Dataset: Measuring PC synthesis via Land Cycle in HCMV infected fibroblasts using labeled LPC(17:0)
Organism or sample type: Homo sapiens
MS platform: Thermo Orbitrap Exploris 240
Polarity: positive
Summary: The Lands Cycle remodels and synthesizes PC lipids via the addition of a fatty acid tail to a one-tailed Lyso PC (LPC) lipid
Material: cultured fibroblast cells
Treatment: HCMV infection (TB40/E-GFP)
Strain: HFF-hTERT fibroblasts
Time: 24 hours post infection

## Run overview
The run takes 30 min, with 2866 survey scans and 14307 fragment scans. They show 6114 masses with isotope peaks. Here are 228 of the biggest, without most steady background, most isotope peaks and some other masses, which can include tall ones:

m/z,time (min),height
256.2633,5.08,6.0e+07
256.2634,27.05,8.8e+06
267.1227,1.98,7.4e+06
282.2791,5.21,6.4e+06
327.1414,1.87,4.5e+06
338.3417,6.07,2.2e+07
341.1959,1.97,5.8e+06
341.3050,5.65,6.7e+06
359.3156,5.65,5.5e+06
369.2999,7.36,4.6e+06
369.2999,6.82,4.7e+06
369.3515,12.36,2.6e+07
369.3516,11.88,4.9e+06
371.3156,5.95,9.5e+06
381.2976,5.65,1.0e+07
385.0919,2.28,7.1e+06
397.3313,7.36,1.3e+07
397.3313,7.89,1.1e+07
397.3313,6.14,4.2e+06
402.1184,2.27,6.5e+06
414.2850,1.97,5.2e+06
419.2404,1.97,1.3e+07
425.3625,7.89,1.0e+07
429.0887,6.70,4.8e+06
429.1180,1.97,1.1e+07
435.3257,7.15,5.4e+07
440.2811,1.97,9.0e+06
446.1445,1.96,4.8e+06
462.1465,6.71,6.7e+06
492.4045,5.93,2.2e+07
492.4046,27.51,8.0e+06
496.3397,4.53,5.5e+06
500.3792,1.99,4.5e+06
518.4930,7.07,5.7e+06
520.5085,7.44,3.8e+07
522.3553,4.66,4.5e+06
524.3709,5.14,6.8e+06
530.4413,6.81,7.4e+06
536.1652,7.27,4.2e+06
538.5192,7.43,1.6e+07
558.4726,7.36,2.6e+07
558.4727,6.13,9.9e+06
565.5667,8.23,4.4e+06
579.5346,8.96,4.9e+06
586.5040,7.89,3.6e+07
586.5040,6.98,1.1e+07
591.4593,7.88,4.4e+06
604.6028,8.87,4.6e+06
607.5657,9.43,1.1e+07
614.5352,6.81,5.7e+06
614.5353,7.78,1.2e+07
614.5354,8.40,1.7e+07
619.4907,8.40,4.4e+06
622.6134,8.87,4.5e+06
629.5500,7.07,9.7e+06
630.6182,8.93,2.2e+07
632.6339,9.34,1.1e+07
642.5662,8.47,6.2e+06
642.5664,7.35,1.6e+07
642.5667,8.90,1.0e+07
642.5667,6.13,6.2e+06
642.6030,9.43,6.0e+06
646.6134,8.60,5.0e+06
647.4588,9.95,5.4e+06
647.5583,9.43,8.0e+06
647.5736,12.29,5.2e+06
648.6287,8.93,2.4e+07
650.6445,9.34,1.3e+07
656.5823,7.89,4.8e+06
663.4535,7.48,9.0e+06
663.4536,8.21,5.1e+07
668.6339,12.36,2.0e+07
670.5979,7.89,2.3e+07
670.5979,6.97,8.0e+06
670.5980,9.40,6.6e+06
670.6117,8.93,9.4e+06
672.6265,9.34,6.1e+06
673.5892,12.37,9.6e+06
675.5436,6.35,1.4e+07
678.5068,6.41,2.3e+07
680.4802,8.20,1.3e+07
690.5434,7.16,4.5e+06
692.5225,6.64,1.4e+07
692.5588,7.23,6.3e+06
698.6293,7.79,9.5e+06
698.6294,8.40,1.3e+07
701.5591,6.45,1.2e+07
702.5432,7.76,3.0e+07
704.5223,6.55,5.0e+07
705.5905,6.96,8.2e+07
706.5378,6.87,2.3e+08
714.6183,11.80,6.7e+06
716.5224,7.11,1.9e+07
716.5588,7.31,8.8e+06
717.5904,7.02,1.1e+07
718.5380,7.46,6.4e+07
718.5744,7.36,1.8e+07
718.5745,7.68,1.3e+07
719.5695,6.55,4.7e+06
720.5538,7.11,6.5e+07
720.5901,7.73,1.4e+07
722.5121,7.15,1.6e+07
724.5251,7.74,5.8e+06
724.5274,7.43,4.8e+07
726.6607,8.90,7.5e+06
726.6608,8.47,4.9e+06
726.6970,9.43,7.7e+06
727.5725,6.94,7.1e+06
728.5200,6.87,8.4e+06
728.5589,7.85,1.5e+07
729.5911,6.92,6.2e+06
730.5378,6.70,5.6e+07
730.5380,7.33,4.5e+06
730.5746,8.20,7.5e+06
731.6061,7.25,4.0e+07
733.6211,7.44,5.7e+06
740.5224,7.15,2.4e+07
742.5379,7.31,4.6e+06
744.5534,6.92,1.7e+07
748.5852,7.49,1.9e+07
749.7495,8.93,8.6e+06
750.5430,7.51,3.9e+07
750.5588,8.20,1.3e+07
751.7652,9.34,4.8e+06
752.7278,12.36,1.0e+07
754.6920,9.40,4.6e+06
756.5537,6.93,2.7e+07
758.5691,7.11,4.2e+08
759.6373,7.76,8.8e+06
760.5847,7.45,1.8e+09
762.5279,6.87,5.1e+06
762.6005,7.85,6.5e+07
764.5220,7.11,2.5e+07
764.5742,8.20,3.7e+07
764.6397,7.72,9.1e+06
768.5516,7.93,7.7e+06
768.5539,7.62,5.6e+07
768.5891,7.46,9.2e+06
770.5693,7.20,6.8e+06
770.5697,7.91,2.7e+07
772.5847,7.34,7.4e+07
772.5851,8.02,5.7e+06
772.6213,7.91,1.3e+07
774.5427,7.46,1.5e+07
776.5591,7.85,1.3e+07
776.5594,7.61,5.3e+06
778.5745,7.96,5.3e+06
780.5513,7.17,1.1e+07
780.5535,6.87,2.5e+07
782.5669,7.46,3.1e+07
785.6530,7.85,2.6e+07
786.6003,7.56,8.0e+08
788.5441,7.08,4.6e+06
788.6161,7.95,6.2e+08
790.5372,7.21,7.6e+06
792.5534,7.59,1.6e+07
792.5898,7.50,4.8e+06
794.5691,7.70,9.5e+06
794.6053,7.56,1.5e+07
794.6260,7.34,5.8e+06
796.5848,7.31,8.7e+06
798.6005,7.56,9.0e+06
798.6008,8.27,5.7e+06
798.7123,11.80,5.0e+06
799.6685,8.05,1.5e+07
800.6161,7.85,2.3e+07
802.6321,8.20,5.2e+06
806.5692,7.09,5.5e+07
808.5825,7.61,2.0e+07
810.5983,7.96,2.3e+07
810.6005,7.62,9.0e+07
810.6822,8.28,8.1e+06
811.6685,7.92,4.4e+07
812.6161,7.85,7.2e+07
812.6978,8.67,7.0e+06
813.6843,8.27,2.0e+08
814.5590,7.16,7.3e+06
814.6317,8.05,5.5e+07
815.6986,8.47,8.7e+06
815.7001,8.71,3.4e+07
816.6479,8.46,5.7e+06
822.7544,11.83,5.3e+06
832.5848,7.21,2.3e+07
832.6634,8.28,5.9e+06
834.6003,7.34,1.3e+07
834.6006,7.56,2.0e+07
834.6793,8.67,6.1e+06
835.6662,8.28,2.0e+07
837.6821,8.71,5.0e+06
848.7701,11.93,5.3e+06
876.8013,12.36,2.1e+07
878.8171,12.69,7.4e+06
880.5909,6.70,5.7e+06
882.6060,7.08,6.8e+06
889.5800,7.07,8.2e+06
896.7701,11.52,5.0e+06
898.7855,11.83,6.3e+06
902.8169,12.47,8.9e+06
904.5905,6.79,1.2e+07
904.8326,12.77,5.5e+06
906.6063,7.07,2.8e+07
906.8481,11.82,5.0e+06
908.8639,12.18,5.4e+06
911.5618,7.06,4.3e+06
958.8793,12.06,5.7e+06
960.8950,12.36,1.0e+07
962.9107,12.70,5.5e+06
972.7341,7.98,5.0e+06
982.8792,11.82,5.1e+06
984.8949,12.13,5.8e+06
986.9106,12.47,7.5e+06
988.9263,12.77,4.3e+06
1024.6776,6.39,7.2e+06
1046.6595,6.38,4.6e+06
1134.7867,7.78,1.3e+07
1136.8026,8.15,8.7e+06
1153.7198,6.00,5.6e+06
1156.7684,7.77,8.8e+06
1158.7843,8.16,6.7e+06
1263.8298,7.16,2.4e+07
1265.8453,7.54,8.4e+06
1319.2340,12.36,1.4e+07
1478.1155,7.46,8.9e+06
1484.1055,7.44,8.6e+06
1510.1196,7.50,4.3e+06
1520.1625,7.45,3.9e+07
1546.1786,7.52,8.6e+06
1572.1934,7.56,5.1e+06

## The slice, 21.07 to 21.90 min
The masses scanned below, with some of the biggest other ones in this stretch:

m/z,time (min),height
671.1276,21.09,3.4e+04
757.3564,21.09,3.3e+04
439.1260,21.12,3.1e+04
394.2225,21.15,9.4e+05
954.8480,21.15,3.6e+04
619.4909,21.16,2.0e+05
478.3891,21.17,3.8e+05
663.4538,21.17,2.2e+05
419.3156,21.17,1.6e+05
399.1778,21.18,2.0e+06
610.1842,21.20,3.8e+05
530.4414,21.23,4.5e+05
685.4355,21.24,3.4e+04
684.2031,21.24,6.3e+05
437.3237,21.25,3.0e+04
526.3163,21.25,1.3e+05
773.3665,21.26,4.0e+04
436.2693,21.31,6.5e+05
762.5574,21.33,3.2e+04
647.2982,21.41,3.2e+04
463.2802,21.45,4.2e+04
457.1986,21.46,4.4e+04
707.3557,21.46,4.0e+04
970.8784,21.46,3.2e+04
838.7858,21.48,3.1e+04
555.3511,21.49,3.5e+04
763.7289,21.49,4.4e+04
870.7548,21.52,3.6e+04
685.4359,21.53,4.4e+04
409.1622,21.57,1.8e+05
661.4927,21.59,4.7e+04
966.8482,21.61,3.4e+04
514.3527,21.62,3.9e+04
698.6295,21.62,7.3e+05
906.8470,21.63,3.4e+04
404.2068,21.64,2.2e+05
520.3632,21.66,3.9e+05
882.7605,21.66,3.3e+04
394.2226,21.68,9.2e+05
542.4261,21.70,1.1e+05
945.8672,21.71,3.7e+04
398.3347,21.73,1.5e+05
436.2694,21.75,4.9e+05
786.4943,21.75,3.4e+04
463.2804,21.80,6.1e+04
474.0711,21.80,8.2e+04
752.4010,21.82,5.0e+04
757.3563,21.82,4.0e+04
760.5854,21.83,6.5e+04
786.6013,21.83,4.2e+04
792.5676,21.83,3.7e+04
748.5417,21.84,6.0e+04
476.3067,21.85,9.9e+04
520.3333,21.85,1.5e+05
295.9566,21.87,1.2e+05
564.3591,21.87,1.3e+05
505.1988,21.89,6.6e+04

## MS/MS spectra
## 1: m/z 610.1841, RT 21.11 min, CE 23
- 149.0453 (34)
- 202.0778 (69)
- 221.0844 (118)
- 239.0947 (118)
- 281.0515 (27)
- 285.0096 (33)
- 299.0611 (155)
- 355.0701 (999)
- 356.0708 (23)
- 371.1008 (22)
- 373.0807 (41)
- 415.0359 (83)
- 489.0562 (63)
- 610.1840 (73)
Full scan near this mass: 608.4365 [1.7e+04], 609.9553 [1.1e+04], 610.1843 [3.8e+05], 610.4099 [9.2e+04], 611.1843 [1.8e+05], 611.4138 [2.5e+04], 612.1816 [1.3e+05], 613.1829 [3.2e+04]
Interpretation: Reads as siloxane background ion.

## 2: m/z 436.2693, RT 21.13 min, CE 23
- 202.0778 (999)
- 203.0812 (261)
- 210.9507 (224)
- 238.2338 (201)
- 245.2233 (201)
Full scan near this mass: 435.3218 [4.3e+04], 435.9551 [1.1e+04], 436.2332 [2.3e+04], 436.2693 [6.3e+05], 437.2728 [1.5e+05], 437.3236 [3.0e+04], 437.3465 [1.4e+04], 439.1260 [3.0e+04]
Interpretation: Tentative composition C24H38NO6+.

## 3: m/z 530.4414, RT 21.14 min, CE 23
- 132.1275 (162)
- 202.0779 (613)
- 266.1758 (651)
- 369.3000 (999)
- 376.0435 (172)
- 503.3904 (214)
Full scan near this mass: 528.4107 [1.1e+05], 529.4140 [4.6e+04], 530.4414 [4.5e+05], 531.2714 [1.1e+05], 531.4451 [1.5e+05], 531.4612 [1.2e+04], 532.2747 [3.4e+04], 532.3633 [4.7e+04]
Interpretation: Tentative composition C30H60NO6+.
Peak formulas, by exact mass: 266.1758 = C15H24NO3+; 369.3000 = C22H41O4+

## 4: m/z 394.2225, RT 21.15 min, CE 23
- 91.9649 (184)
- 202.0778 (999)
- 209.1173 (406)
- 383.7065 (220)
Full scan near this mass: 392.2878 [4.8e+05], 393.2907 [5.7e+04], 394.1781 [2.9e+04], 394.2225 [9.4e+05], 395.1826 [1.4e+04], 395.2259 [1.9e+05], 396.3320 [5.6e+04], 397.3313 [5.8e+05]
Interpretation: Tentative composition C21H32NO6+. This scan alone may not settle the call.
Peak formulas, by exact mass: 209.1173 = C12H17O3+

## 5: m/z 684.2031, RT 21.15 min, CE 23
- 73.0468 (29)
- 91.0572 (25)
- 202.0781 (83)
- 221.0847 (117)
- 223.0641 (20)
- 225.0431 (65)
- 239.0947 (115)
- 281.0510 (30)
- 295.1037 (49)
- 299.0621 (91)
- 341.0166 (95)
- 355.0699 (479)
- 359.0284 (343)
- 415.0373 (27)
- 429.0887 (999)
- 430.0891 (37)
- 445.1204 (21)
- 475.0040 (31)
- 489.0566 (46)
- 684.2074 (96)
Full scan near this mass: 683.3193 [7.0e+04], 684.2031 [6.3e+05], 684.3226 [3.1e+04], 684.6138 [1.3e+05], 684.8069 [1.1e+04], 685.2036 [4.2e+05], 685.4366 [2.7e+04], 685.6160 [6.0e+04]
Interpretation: Reads as siloxane background ion.

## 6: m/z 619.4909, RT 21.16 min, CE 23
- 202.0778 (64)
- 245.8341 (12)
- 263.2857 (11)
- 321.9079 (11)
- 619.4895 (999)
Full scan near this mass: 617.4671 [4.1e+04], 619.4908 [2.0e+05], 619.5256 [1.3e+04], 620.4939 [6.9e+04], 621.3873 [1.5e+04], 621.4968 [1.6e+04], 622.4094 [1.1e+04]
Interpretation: Tentative composition C36H68NaO6+. Another ion of the same compound would help confirm this.

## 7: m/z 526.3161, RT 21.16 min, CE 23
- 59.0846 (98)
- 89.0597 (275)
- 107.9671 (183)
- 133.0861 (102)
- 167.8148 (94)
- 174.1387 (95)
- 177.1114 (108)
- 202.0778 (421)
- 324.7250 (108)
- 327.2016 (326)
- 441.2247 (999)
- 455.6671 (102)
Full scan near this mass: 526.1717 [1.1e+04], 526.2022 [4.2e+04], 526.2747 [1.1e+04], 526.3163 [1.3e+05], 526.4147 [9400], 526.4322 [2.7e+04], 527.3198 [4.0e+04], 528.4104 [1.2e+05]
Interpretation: Not annotated.

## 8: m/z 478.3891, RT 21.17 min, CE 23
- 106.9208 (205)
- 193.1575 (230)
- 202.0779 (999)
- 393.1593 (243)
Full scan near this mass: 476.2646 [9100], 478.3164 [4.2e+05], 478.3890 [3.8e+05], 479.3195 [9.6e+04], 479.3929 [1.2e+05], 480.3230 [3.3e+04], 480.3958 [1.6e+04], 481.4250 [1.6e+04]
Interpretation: Tentative composition C29H52NO4+. The spectrum may be mixed.

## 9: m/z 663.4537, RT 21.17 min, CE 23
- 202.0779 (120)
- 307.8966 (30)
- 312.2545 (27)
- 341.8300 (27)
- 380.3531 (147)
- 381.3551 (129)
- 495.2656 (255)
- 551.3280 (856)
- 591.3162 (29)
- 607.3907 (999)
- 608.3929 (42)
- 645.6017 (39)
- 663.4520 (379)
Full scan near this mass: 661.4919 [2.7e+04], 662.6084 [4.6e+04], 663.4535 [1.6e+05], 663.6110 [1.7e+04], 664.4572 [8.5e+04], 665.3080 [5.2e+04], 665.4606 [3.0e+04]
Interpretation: Likely Tris(2,4-di-tert-butylphenyl)phosphate, CC(C)(C)c1ccc(OP(=O)(Oc2ccc(C(C)(C)C)cc2C(C)(C)C)Oc2ccc(C(C)(C)C)cc2C(C)(C)C)c(C(C)(C)C)c1 (C42H63O4P, [M+H]+).
Peak formulas, by exact mass: 495.2656 = C30H40O4P+; 551.3280 = C34H48O4P+; 607.3907 = C38H56O4P+ (C4H8 lost); 663.4520 = C42H64O4P+ precursor
Structure candidates for C42H63O4P [M+H]+, most likely first: 0.78 Tris(2,4-di-tert-butylphenyl)phosphate, CC(C)(C)c1ccc(OP(=O)(Oc2ccc(C(C)(C)C)cc2C(C)(C)C)Oc2ccc(C(C)(C)C)cc2C(C)(C)C)c(C(C)(C)C)c1; 0.22 something else

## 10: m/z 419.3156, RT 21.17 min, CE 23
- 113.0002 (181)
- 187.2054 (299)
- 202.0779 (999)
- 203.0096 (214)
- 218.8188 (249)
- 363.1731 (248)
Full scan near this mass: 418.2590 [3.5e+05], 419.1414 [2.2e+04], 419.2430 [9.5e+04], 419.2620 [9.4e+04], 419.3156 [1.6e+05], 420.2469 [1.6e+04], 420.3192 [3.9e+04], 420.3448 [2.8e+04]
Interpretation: Tentative composition C26H43O4+. The spectrum may be mixed.

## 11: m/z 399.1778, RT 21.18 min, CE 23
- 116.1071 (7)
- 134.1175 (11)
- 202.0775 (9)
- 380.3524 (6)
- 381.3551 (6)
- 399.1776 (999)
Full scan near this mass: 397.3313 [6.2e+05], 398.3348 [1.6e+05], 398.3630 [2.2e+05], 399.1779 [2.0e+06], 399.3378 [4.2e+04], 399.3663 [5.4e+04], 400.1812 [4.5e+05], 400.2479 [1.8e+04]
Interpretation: Tentative composition C21H28NaO6+. Another ion of the same compound would help confirm this.

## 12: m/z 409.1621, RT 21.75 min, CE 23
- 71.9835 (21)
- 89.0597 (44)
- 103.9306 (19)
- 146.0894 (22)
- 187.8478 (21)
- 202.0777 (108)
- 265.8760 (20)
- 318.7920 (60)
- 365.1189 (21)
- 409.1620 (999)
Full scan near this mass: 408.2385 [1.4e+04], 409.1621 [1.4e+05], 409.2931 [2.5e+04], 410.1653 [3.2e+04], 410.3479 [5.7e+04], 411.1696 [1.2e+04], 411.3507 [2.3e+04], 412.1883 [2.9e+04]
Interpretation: Tentative composition C22H26NaO6+. Another ion of the same compound would help confirm this.

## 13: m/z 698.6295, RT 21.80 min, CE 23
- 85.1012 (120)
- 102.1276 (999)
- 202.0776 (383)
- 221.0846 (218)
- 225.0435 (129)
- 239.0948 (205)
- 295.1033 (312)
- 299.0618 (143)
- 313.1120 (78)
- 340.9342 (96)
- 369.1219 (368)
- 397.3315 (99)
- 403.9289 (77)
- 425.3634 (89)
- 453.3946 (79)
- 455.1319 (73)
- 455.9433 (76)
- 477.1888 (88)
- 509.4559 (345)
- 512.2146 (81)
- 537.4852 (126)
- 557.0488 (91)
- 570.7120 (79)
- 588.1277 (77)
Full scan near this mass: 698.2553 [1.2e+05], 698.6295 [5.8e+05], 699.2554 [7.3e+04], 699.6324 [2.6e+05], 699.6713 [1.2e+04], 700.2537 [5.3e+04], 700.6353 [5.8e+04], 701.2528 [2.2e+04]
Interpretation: The ion is C42H84NO6+.

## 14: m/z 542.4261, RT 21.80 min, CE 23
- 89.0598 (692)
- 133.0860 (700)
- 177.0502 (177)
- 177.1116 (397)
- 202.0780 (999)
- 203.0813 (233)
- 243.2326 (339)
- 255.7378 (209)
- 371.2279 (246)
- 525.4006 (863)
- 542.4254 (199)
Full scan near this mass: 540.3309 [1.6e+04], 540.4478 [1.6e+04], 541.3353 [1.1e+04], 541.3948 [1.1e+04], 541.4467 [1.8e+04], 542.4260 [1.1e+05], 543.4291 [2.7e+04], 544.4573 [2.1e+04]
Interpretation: The ion is C27H60NO9+.
Peak formulas, by exact mass: 89.0598 = C4H9O2+; 133.0860 = C6H13O3+; 177.1116 = C8H17O4+; 243.2326 = C15H31O2+; 371.2279 = C16H35O9+; 525.4006 = C27H57O9+ (NH3 lost); 542.4254 = C27H60NO9+ precursor

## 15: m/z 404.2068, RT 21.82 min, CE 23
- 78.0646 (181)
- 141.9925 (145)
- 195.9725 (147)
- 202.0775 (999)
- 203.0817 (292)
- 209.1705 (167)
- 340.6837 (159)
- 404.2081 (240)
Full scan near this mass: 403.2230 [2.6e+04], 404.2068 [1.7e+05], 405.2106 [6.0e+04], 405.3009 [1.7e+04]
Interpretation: Tentative composition C22H30NO6+. This scan alone may not settle the call.

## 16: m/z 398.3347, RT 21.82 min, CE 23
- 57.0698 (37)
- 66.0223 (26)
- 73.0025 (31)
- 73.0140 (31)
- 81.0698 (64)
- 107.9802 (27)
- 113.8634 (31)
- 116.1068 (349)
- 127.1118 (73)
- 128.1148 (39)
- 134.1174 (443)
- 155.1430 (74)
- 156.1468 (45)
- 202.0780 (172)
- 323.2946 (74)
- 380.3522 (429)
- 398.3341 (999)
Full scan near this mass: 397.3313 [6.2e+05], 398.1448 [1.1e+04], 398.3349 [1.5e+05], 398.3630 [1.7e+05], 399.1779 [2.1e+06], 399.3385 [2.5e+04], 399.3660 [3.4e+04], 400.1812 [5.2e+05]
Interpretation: Tentative composition C24H45O4+. What was isolated is the M+1 isotope of that ion. The spectrum may be mixed.

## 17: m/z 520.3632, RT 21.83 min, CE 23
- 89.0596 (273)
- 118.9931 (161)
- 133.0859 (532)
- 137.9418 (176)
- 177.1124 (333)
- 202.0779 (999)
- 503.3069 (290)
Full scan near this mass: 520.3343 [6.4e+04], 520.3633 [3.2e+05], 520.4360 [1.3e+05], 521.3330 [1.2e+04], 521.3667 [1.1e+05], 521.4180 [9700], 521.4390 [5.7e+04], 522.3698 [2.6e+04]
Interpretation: Tentative composition C30H50NO6+. This scan alone may not settle the call.

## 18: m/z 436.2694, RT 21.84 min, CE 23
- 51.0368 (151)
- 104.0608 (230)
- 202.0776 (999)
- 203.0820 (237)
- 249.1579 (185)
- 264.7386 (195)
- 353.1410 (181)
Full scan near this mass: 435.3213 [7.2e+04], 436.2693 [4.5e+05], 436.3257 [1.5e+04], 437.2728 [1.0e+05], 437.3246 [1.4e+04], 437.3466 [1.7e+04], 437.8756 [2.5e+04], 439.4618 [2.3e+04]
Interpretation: Tentative composition C24H38NO6+. This scan alone may not settle the call.

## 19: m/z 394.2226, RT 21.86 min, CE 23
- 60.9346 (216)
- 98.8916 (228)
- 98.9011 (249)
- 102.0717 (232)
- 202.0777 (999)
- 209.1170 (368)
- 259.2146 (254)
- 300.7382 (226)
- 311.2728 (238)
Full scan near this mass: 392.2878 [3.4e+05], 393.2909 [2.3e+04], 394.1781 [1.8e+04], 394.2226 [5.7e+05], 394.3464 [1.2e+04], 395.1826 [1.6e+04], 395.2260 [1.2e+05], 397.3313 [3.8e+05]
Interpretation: Tentative composition C21H32NO6+. This scan alone may not settle the call.

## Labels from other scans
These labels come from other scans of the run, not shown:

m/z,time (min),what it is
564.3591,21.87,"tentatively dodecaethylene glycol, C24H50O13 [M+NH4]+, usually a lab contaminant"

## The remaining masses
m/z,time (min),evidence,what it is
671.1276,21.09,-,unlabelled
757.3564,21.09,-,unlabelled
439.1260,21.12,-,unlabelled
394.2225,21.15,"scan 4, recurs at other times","tentatively C21H32NO6+ (perhaps background, or a peak's tail)"
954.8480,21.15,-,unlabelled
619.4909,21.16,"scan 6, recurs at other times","tentatively C36H68NaO6+ (perhaps background, or a peak's tail)"
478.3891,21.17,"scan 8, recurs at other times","tentatively C29H52NO4+ (the spectrum may be mixed) (perhaps background, or a peak's tail)"
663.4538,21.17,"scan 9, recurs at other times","likely Tris(2,4-di-tert-butylphenyl)phosphate, C42H63O4P [M+H]+, usually a lab contaminant (perhaps background, or a peak's tail)"
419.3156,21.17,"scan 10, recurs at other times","tentatively C26H43O4+ (the spectrum may be mixed) (perhaps background, or a peak's tail)"
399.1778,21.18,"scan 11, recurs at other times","tentatively C21H28NaO6+ (perhaps background, or a peak's tail)"
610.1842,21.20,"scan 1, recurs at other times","probably a siloxane background ion (perhaps background, or a peak's tail)"
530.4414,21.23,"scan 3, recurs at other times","tentatively C30H60NO6+ (perhaps background, or a peak's tail)"
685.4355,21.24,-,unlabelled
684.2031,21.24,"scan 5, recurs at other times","probably a siloxane background ion (perhaps background, or a peak's tail)"
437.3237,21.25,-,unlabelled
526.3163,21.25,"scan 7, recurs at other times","unlabelled (perhaps background, or a peak's tail)"
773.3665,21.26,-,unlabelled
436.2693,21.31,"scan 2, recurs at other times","tentatively C24H38NO6+ (perhaps background, or a peak's tail)"
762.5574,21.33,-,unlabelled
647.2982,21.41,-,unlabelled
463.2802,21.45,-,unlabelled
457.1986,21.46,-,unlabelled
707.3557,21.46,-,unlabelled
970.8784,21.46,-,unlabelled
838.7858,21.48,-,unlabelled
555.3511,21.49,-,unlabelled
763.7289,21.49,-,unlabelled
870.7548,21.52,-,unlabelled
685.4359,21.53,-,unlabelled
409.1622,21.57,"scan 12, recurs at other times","tentatively C22H26NaO6+ (perhaps background, or a peak's tail)"
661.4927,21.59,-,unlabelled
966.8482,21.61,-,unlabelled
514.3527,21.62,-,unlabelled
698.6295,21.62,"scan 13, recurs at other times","probably C42H84NO6+ (perhaps background, or a peak's tail)"
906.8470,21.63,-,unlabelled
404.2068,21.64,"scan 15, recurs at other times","tentatively C22H30NO6+ (perhaps background, or a peak's tail)"
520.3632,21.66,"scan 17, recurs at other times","tentatively C30H50NO6+ (perhaps background, or a peak's tail)"
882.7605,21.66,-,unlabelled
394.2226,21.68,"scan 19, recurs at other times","tentatively C21H32NO6+ (perhaps background, or a peak's tail)"
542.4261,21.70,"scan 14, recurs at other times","C27H60NO9+ (perhaps background, or a peak's tail)"
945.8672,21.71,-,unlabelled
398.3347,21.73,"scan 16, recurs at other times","perhaps an isotope peak of C24H45O4+ (perhaps background, or a peak's tail)"
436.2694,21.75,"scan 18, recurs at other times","tentatively C24H38NO6+ (perhaps background, or a peak's tail)"
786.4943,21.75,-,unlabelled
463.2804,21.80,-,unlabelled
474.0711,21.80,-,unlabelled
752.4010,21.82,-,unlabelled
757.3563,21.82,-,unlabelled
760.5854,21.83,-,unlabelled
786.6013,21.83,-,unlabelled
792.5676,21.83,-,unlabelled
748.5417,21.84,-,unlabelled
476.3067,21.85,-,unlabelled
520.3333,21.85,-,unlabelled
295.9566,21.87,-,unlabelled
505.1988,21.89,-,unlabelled